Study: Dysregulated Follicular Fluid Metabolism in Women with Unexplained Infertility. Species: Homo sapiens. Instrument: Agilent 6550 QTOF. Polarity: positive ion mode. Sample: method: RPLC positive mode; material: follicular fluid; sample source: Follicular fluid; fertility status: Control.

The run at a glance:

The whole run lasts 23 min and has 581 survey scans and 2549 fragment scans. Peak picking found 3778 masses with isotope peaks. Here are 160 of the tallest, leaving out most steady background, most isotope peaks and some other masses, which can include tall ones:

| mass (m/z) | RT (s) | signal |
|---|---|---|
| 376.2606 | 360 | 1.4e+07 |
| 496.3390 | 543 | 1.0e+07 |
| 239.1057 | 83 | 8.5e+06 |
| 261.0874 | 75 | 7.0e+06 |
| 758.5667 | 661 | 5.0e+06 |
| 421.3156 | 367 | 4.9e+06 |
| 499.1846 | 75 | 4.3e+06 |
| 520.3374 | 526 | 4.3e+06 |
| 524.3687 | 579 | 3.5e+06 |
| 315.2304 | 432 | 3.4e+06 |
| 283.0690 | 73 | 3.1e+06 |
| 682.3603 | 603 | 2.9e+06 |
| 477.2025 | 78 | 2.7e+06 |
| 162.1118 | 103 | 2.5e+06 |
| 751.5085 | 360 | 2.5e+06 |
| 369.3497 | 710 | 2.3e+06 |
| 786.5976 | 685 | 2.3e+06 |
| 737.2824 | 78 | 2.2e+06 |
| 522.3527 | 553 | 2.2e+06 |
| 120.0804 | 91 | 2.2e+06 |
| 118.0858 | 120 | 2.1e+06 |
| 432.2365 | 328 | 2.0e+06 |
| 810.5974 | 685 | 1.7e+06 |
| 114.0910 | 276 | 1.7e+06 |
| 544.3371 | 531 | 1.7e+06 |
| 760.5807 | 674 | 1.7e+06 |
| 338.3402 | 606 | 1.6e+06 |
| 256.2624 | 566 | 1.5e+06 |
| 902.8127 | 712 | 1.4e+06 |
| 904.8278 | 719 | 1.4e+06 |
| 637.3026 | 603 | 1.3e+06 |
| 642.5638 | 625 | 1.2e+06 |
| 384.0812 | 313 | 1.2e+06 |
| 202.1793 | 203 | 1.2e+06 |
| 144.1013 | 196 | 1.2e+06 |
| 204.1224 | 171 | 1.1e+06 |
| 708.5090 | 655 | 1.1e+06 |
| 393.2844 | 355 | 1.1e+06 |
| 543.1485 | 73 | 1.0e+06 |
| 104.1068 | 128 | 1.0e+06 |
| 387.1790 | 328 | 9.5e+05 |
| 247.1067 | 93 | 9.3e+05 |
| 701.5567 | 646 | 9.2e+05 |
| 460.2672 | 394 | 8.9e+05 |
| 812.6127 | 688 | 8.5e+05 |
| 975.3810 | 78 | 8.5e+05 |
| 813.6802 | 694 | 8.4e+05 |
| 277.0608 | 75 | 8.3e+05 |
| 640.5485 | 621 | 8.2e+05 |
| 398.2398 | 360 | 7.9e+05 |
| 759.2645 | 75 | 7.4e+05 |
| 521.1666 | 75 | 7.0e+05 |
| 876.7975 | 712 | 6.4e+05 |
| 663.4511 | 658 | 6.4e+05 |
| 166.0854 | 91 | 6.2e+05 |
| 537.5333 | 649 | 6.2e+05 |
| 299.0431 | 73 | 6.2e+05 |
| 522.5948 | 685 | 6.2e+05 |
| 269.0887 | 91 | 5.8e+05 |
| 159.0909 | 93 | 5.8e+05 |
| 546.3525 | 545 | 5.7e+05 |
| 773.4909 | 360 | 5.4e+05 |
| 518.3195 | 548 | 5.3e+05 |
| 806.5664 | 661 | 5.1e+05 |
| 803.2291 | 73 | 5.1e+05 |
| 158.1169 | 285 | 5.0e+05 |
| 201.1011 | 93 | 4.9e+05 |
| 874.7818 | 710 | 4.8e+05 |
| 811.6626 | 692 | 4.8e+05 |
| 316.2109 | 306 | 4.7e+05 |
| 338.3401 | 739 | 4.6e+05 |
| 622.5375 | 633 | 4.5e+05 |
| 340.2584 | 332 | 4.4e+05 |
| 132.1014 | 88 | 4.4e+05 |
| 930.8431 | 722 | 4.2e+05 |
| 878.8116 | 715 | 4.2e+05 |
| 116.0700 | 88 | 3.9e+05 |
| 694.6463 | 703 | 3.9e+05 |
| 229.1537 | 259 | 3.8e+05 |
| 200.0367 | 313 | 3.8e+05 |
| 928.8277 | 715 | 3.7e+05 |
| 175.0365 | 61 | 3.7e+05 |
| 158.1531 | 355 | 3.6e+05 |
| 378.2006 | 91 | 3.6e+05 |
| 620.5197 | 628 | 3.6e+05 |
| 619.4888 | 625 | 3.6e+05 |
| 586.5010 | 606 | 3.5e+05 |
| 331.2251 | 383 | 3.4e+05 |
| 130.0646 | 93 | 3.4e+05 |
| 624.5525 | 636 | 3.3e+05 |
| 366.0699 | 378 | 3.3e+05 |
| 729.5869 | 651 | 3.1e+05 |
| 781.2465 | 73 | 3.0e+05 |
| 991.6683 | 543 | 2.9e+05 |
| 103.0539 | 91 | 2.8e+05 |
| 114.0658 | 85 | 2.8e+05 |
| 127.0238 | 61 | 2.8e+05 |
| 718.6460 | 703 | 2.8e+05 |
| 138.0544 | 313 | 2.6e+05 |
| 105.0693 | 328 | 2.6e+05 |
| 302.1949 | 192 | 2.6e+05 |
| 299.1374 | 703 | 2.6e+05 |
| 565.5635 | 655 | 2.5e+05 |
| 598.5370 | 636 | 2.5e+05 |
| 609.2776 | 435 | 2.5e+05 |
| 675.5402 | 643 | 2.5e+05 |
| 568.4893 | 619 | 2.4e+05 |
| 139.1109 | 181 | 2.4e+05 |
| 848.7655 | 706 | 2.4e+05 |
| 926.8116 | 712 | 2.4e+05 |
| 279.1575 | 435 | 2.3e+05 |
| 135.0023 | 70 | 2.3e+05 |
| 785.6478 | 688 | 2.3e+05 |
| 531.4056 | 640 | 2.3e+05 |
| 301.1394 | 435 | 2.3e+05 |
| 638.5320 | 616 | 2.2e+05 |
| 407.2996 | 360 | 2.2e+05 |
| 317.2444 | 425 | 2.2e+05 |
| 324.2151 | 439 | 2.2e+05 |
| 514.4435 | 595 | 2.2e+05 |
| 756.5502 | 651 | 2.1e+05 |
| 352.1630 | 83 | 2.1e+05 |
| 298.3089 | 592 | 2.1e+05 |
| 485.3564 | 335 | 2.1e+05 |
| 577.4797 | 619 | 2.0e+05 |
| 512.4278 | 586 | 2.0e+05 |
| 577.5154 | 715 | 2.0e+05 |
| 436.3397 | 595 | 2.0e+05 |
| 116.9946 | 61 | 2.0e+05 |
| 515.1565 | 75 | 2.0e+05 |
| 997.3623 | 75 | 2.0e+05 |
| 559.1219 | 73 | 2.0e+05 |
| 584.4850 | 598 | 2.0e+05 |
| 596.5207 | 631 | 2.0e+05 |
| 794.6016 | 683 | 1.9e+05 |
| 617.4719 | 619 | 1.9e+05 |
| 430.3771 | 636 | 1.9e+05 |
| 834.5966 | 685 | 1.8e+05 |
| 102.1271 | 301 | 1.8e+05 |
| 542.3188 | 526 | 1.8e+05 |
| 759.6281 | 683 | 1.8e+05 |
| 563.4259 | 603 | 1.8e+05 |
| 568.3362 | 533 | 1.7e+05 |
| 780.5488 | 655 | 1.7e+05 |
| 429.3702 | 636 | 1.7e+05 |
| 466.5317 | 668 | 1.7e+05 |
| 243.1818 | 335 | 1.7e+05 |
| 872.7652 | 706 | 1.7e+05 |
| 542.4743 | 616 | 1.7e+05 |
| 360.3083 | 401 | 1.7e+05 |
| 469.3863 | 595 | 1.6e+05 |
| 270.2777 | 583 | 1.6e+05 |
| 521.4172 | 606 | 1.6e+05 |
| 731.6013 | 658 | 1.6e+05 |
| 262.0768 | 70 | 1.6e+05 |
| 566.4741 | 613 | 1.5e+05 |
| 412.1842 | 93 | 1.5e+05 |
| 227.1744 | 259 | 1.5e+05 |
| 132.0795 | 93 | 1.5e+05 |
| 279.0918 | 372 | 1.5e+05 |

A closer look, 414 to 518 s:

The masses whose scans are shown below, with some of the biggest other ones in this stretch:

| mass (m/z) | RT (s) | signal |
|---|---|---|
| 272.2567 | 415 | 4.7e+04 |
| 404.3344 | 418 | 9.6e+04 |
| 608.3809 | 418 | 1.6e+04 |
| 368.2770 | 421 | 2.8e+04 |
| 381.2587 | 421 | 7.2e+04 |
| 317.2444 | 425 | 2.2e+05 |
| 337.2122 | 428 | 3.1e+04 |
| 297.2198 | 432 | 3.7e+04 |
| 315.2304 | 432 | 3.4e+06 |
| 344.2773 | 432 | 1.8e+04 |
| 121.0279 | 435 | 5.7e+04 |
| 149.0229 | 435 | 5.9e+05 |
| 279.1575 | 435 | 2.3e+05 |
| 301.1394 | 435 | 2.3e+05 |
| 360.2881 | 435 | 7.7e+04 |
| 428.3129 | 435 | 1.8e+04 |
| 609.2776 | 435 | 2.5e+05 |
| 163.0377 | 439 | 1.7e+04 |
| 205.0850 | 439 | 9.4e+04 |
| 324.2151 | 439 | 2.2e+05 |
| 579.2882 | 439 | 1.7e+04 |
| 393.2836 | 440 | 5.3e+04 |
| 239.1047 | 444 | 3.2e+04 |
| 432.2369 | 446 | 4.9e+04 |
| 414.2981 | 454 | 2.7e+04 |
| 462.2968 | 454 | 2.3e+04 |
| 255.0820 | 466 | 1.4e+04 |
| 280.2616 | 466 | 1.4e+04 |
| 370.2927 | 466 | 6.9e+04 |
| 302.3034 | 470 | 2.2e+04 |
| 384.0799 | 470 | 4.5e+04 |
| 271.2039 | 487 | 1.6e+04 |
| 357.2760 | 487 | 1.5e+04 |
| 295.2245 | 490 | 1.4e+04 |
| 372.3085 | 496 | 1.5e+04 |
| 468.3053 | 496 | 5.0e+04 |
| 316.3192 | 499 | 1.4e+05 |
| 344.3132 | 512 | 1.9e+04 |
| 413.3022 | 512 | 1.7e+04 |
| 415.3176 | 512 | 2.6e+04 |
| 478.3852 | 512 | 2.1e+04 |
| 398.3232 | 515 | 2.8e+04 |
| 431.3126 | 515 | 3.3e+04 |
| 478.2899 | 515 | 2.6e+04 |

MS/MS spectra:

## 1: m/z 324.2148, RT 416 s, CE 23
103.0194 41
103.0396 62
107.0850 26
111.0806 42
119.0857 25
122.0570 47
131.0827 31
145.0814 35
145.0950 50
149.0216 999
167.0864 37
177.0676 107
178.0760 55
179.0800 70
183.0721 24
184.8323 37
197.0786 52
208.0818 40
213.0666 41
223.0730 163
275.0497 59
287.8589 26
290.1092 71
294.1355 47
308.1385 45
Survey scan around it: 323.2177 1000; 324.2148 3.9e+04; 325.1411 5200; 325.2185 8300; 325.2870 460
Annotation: Ion formula probably C18H30NO4+.
Fragment ions: 197.0786: C10H13O4+ | 177.0676: C14H9+ | 149.0216: C8H5O3+

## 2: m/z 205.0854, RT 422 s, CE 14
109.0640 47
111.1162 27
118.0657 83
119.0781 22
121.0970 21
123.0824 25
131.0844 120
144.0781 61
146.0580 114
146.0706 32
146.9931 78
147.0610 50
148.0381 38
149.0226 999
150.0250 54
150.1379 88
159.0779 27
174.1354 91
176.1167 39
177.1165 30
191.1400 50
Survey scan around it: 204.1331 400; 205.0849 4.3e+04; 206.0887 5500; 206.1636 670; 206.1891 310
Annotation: Composition C12H13O3+; not identified further. A better scan would help confirm this.
Chance of each structure for C12H14O4 [M+H-H2O]+: Monobutyl phthalate, CCCCOC(=O)c1ccccc1C(=O)O (0.38) | other (0.62)
Fragment ions: 149.0226: C8H5O3+ (C4H8 lost) | 131.0844: C10H11+ (C2H2O3 lost) | 109.0640: C7H9O+ (C5H4O2 lost)

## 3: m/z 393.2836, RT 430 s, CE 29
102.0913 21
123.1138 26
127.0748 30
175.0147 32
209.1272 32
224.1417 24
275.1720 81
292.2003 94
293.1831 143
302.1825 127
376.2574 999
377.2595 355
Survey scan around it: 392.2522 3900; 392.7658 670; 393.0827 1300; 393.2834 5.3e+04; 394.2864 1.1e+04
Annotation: C21H37N4O3+; most likely C21H33N3O3 as [M+NH4]+. No structure assigned. Likely class: Benzene and substituted derivatives.
Chance of each structure for C21H33N3O3 [M+NH4]+: CC(C)(C)C(=O)Nc1cc(NC(=O)C(C)(C)C)cc(NC(=O)C(C)(C)C)c1 (0.54) | N-[3,5-bis(2-methylbutanoylamino)phenyl]-2-methylbutanamide, CCC(C)C(=O)Nc1cc(NC(=O)C(C)CC)cc(NC(=O)C(C)CC)c1 (0.05) | other (0.41)
Fragment ions: 376.2574: C21H34N3O3+ (NH3 lost) | 293.1831: C16H25N2O3+ | 292.2003: C16H26N3O2+

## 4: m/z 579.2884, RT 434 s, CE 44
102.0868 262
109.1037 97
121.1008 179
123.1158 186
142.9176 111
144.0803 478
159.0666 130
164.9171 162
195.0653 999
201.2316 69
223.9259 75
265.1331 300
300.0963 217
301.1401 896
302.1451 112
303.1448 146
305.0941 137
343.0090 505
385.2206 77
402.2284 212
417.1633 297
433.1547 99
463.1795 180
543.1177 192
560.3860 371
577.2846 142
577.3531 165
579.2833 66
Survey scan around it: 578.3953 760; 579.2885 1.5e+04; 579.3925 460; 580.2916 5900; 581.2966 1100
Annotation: Ion formula probably C32H44NaO8+. A better scan would help confirm this.

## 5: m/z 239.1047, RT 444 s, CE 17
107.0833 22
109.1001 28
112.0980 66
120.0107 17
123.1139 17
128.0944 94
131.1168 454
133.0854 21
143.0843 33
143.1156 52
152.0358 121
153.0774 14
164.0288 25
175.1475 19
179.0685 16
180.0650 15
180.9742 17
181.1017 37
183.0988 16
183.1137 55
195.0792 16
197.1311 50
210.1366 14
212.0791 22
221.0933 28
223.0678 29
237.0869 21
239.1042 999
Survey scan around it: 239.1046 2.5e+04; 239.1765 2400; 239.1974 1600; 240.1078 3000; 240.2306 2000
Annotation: [M+H]+ of C8H18N2O4S, probably 4-(2-Hydroxyethyl)-1-piperazineethanesulfonic acid, O=S(=O)(O)CCN1CCN(CCO)CC1. Likely class: Diazinanes. A better scan would help confirm this.
Chance of each structure for C8H18N2O4S [M+H]+: 4-(2-Hydroxyethyl)-1-piperazineethanesulfonic acid, O=S(=O)(O)CCN1CCN(CCO)CC1 (0.75) | other (0.25)
Fragment ions: 239.1042: C8H19N2O4S+ precursor | 221.0933: C8H17N2O3S+ (H2O lost) | 152.0358: C4H10NO3S+ (C4H9NO lost) | 133.0854: C6H13O3+ | 131.1168: C6H15N2O+ | 109.1001: C8H13+

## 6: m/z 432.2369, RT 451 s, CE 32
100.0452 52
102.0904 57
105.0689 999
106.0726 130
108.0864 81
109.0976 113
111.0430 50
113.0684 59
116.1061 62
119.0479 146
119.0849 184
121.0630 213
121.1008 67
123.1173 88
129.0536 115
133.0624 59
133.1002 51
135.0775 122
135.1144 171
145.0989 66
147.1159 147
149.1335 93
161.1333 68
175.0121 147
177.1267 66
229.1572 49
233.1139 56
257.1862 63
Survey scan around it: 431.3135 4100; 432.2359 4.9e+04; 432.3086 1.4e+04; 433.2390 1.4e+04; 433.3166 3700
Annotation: Ion formula probably C24H34NO6+. A better scan would help confirm this.
Fragment ions: 229.1572: C16H21O+ | 177.1267: C12H17O+ | 147.1159: C11H15+ | 133.1002: C10H13+ | 129.0536: C6H9O3+ | 121.1008: C9H13+ | 121.0630: C8H9O+ | 119.0849: C9H11+ | 119.0479: C8H7O+ | 116.1061: C6H14NO+ | 111.0430: C6H7O2+ | 105.0689: C8H9+ | 102.0904: C5H12NO+

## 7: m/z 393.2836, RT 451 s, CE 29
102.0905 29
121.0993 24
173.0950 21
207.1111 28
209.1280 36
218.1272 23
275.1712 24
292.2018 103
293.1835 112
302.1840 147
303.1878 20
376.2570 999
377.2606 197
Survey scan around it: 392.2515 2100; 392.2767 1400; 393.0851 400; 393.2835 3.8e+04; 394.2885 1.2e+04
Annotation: C21H37N4O3+; most likely C21H33N3O3 as [M+NH4]+. No structure assigned. Likely class: Benzene and substituted derivatives.
Chance of each structure for C21H33N3O3 [M+NH4]+: CC(C)(C)C(=O)Nc1cc(NC(=O)C(C)(C)C)cc(NC(=O)C(C)(C)C)c1 (0.54) | N-[3,5-bis(2-methylbutanoylamino)phenyl]-2-methylbutanamide, CCC(C)C(=O)Nc1cc(NC(=O)C(C)CC)cc(NC(=O)C(C)CC)c1 (0.05) | other (0.41)
Fragment ions: 376.2570: C21H34N3O3+ (NH3 lost) | 293.1835: C16H25N2O3+ | 292.2018: C18H28O3+•

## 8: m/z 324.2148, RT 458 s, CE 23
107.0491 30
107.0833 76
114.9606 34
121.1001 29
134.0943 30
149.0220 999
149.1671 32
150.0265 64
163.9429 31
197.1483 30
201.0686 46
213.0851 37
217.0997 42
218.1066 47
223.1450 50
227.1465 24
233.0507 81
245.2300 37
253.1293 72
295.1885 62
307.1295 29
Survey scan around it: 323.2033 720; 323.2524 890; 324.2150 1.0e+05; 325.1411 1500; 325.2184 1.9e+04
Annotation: Ion formula probably C18H30NO4+. Likely class: Benzene and substituted derivatives.
Fragment ions: 295.1885: C17H27O4+ (CH3N lost) | 149.0220: C8H5O3+

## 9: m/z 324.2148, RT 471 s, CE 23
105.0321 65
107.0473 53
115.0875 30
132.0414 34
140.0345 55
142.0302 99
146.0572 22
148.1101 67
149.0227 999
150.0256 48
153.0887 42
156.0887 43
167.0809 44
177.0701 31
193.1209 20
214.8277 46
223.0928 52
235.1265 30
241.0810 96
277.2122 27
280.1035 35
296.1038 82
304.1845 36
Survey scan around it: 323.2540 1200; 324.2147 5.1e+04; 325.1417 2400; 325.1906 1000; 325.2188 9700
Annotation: Ion formula probably C18H30NO4+. Likely class: Benzene and substituted derivatives.
Fragment ions: 149.0227: C8H5O3+ | 148.1101: C10H14N+ | 105.0321: C7H5O+

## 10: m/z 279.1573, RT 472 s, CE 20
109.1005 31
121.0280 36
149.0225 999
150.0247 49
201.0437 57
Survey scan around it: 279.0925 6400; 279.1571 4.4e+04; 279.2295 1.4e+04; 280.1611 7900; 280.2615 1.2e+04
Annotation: Likely Dibutyl phthalate, CCCCOC(=O)c1ccccc1C(=O)OCCCC or a close isomer (C16H22O4, [M+H]+).
Fragment ions: 149.0225: C8H5O3+

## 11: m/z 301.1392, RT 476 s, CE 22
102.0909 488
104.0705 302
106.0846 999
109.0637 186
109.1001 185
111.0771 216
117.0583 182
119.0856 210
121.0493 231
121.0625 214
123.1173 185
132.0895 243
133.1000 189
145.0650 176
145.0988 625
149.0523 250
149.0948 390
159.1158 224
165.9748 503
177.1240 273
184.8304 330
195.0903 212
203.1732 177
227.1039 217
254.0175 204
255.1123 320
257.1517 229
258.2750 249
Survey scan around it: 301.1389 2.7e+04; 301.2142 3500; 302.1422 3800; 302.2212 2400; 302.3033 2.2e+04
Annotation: Elutes with scan 10, and the two masses fit one molecule, C16H22O4, as [M+H]+ there and [M+Na]+ here. Going by this scan only: Fragments with one fitting formula: 159.1158 C12H15+, 149.0948 C10H13O+, 133.1000 C10H13+, 109.1001 C8H13+, 109.0637 C7H9O+, 102.0909 C5H12NO+.

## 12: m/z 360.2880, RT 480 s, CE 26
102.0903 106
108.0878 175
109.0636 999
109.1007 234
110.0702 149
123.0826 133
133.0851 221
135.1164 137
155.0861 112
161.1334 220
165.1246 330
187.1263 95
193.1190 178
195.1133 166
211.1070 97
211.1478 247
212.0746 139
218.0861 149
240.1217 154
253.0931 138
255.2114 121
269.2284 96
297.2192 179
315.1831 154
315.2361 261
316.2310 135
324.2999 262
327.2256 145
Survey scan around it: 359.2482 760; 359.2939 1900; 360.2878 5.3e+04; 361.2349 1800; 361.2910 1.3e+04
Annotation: Ion formula probably C23H38NO2+. A better scan would help confirm this. Much of the strong signal is not assigned to this ion.

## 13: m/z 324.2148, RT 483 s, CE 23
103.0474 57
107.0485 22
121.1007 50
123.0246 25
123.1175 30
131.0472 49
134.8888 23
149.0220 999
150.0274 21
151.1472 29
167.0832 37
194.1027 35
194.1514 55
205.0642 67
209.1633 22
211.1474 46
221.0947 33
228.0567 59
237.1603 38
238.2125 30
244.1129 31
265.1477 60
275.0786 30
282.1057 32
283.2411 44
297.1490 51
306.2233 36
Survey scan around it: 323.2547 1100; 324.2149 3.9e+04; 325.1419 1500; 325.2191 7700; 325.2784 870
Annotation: Ion formula probably C18H30NO4+. Likely class: Benzene and substituted derivatives.
Fragment ions: 211.1474: C16H19+ | 194.1514: C12H20NO+ | 149.0220: C8H5O3+ | 131.0472: C9H7O+ | 121.1007: C9H13+

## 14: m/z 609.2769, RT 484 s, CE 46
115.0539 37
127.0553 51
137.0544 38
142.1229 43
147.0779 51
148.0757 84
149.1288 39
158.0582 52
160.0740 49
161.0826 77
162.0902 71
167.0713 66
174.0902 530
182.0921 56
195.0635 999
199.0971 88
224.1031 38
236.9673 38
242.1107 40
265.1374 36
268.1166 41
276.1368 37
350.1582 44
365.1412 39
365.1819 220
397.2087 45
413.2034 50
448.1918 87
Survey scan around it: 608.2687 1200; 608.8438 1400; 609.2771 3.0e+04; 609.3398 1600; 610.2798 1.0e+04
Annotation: [M+H]+ of C33H40N2O9, probably Reserpine, COC(=O)C1C2CC3c4[nH]c5cc(OC)ccc5c4CCN3CC2CC(OC(=O)c2cc(OC)c(OC)c(OC)c2)C1OC.
Chance of each structure for C33H40N2O9 [M+H]+: Reserpine, COC(=O)C1C2CC3c4[nH]c5cc(OC)ccc5c4CCN3CC2CC(OC(=O)c2cc(OC)c(OC)c(OC)c2)C1OC (0.72) | Methoserpidine, COC(=O)C1C2CC3c4[nH]c5ccc(OC)cc5c4CCN3CC2CC(OC(=O)c2cc(OC)c(OC)c(OC)c2)C1OC (0.19) | COC(=O)C1C(OC)C(OC(=O)c2cc(OC)c(OC)c(OC)c2)CC2CCN3CCc4c([nH]c5cc(OC)ccc45)C3C21 (0.04) | other (0.05)
Fragment ions: 448.1918: C23H30NO8+ | 413.2034: C23H29N2O5+ | 397.2087: C23H29N2O4+ | 365.1819: C22H25N2O3+ | 268.1166: C13H18NO5+ | 195.0635: C10H11O4+ | 174.0902: C11H12NO+ | 162.0902: C10H12NO+ | 160.0740: C10H10NO+ | 158.0582: C10H8NO+

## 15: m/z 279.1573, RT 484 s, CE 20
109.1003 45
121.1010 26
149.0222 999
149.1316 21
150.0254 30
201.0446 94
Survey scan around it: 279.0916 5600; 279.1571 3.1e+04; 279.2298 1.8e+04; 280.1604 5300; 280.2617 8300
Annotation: [M+H]+ of C16H22O4; a weak lead is Dibutyl phthalate, CCCCOC(=O)c1ccccc1C(=O)OCCCC or something close to it. Likely class: Benzene and substituted derivatives.
Fragment ions: 149.0222: C8H5O3+ | 109.1003: C8H13+

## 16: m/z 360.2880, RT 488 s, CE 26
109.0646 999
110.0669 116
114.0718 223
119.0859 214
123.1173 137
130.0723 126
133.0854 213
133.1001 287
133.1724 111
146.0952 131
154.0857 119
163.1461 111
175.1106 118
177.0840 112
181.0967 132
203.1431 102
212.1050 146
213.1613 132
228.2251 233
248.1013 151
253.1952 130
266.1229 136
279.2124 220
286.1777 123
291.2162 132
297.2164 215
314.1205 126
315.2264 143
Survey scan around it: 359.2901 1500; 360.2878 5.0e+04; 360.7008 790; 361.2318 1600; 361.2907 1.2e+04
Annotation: Ion formula probably C23H38NO2+. A better scan would help confirm this.

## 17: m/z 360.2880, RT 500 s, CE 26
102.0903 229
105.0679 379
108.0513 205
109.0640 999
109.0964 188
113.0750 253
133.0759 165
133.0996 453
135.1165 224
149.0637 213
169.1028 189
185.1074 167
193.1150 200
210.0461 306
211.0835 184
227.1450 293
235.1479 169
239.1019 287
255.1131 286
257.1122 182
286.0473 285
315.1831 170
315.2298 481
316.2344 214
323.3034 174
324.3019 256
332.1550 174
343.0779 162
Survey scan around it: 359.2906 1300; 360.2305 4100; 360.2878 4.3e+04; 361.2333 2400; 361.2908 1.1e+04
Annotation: Ion formula probably C23H38NO2+. A better scan would help confirm this. Much of the strong signal is not assigned to this ion.

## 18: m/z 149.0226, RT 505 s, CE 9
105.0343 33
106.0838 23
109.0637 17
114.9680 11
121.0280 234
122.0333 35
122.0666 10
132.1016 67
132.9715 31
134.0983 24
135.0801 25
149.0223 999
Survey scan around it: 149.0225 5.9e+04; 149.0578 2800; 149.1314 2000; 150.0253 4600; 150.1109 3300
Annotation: Composition C8H5O3+; not identified further. A better scan would help confirm this.
Fragment ions: 149.0223: C8H5O3+ precursor | 121.0280: C7H5O2+ (CO lost)

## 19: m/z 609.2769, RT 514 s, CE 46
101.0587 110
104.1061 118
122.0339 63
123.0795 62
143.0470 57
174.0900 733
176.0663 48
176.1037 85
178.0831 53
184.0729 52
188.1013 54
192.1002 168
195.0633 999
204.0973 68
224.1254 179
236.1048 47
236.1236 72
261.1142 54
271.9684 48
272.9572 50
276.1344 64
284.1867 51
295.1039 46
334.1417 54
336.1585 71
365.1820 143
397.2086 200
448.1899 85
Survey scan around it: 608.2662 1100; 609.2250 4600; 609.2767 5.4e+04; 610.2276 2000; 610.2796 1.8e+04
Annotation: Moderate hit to Reserpine, COC(=O)C1C2CC3c4[nH]c5cc(OC)ccc5c4CCN3CC2CC(OC(=O)c2cc(OC)c(OC)c(OC)c2)C1OC; C33H40N2O9 as [M+H]+. The formula is firmer than the structure. Compound class: Yohimbine alkaloids.
Fragment ions: 397.2086: C23H29N2O4+ | 365.1820: C22H25N2O3+ | 224.1254: C12H18NO3+ | 195.0633: C10H11O4+ | 192.1002: C11H14NO2+ | 174.0900: C11H12NO+ | 123.0795: C8H11O+

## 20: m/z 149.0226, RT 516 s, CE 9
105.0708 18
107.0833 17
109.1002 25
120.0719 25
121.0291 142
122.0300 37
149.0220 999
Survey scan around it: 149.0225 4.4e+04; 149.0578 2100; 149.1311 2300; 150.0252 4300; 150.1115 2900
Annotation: Composition C8H5O3+; not identified further. A better scan would help confirm this.

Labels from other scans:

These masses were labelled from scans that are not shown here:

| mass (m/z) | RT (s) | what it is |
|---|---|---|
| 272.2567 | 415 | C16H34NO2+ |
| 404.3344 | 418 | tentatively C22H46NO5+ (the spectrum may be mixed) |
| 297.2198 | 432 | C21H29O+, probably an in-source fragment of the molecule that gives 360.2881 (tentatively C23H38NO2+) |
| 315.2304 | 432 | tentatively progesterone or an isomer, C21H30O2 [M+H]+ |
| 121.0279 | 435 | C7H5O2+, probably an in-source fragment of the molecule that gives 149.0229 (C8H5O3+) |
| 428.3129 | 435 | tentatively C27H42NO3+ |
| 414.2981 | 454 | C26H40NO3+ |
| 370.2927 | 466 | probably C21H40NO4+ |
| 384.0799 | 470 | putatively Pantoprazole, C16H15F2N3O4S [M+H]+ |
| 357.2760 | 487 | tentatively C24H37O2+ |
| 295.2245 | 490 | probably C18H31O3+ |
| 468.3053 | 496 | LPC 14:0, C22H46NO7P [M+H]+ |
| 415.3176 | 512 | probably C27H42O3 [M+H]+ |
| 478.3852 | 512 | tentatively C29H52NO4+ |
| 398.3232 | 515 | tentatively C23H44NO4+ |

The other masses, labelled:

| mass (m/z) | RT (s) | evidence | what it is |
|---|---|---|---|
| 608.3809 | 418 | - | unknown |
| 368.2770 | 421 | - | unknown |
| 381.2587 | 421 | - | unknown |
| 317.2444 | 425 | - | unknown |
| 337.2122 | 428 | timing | probably [M+Na]+ of the molecule that gives 315.2304 (tentatively progesterone or an isomer) |
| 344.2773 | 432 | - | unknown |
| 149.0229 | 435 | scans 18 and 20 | probably C8H5O3+ |
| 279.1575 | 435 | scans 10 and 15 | likely Dibutyl phthalate or an isomer, C16H22O4 [M+H]+, usually a lab contaminant |
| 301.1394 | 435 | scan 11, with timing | probably [M+Na]+ of the molecule that gives 279.1575 (likely Dibutyl phthalate or an isomer), usually a lab contaminant |
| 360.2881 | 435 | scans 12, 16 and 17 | tentatively C23H38NO2+ (the spectrum may be mixed) |
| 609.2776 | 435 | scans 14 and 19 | likely Reserpine, C33H40N2O9 [M+H]+, often an added standard |
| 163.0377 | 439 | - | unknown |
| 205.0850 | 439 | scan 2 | probably C12H13O3+ |
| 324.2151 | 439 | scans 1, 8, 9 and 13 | tentatively C18H30NO4+ |
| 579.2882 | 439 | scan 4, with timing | probably [2M+Na]+ of the molecule that gives 279.1575 (likely Dibutyl phthalate or an isomer), usually a lab contaminant |
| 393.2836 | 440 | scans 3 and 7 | probably C21H33N3O3 [M+NH4]+ |
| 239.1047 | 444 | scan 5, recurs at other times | likely 4-(2-Hydroxyethyl)-1-piperazineethanesulfonic acid, C8H18N2O4S [M+H]+, usually a lab contaminant (perhaps background, or a peak's tail) |
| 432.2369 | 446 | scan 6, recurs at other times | tentatively C24H34NO6+ (perhaps background, or a peak's tail) |
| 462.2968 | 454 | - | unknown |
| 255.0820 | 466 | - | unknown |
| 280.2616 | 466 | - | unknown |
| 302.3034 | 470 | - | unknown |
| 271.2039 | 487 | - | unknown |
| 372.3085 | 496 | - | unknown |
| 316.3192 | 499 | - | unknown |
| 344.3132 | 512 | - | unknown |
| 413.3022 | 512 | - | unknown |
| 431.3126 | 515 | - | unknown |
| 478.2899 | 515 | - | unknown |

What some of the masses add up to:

- At 432 s, 2 masses probably come from one molecule, tentatively progesterone or an isomer (C21H30O2): 315.2304 [M+H]+ and 337.2122 [M+Na]+.
- At 435 s, 3 masses probably come from one molecule, likely Dibutyl phthalate or an isomer (C16H22O4), usually a lab contaminant: 279.1575 [M+H]+, 301.1394 [M+Na]+ and 579.2882 [2M+Na]+.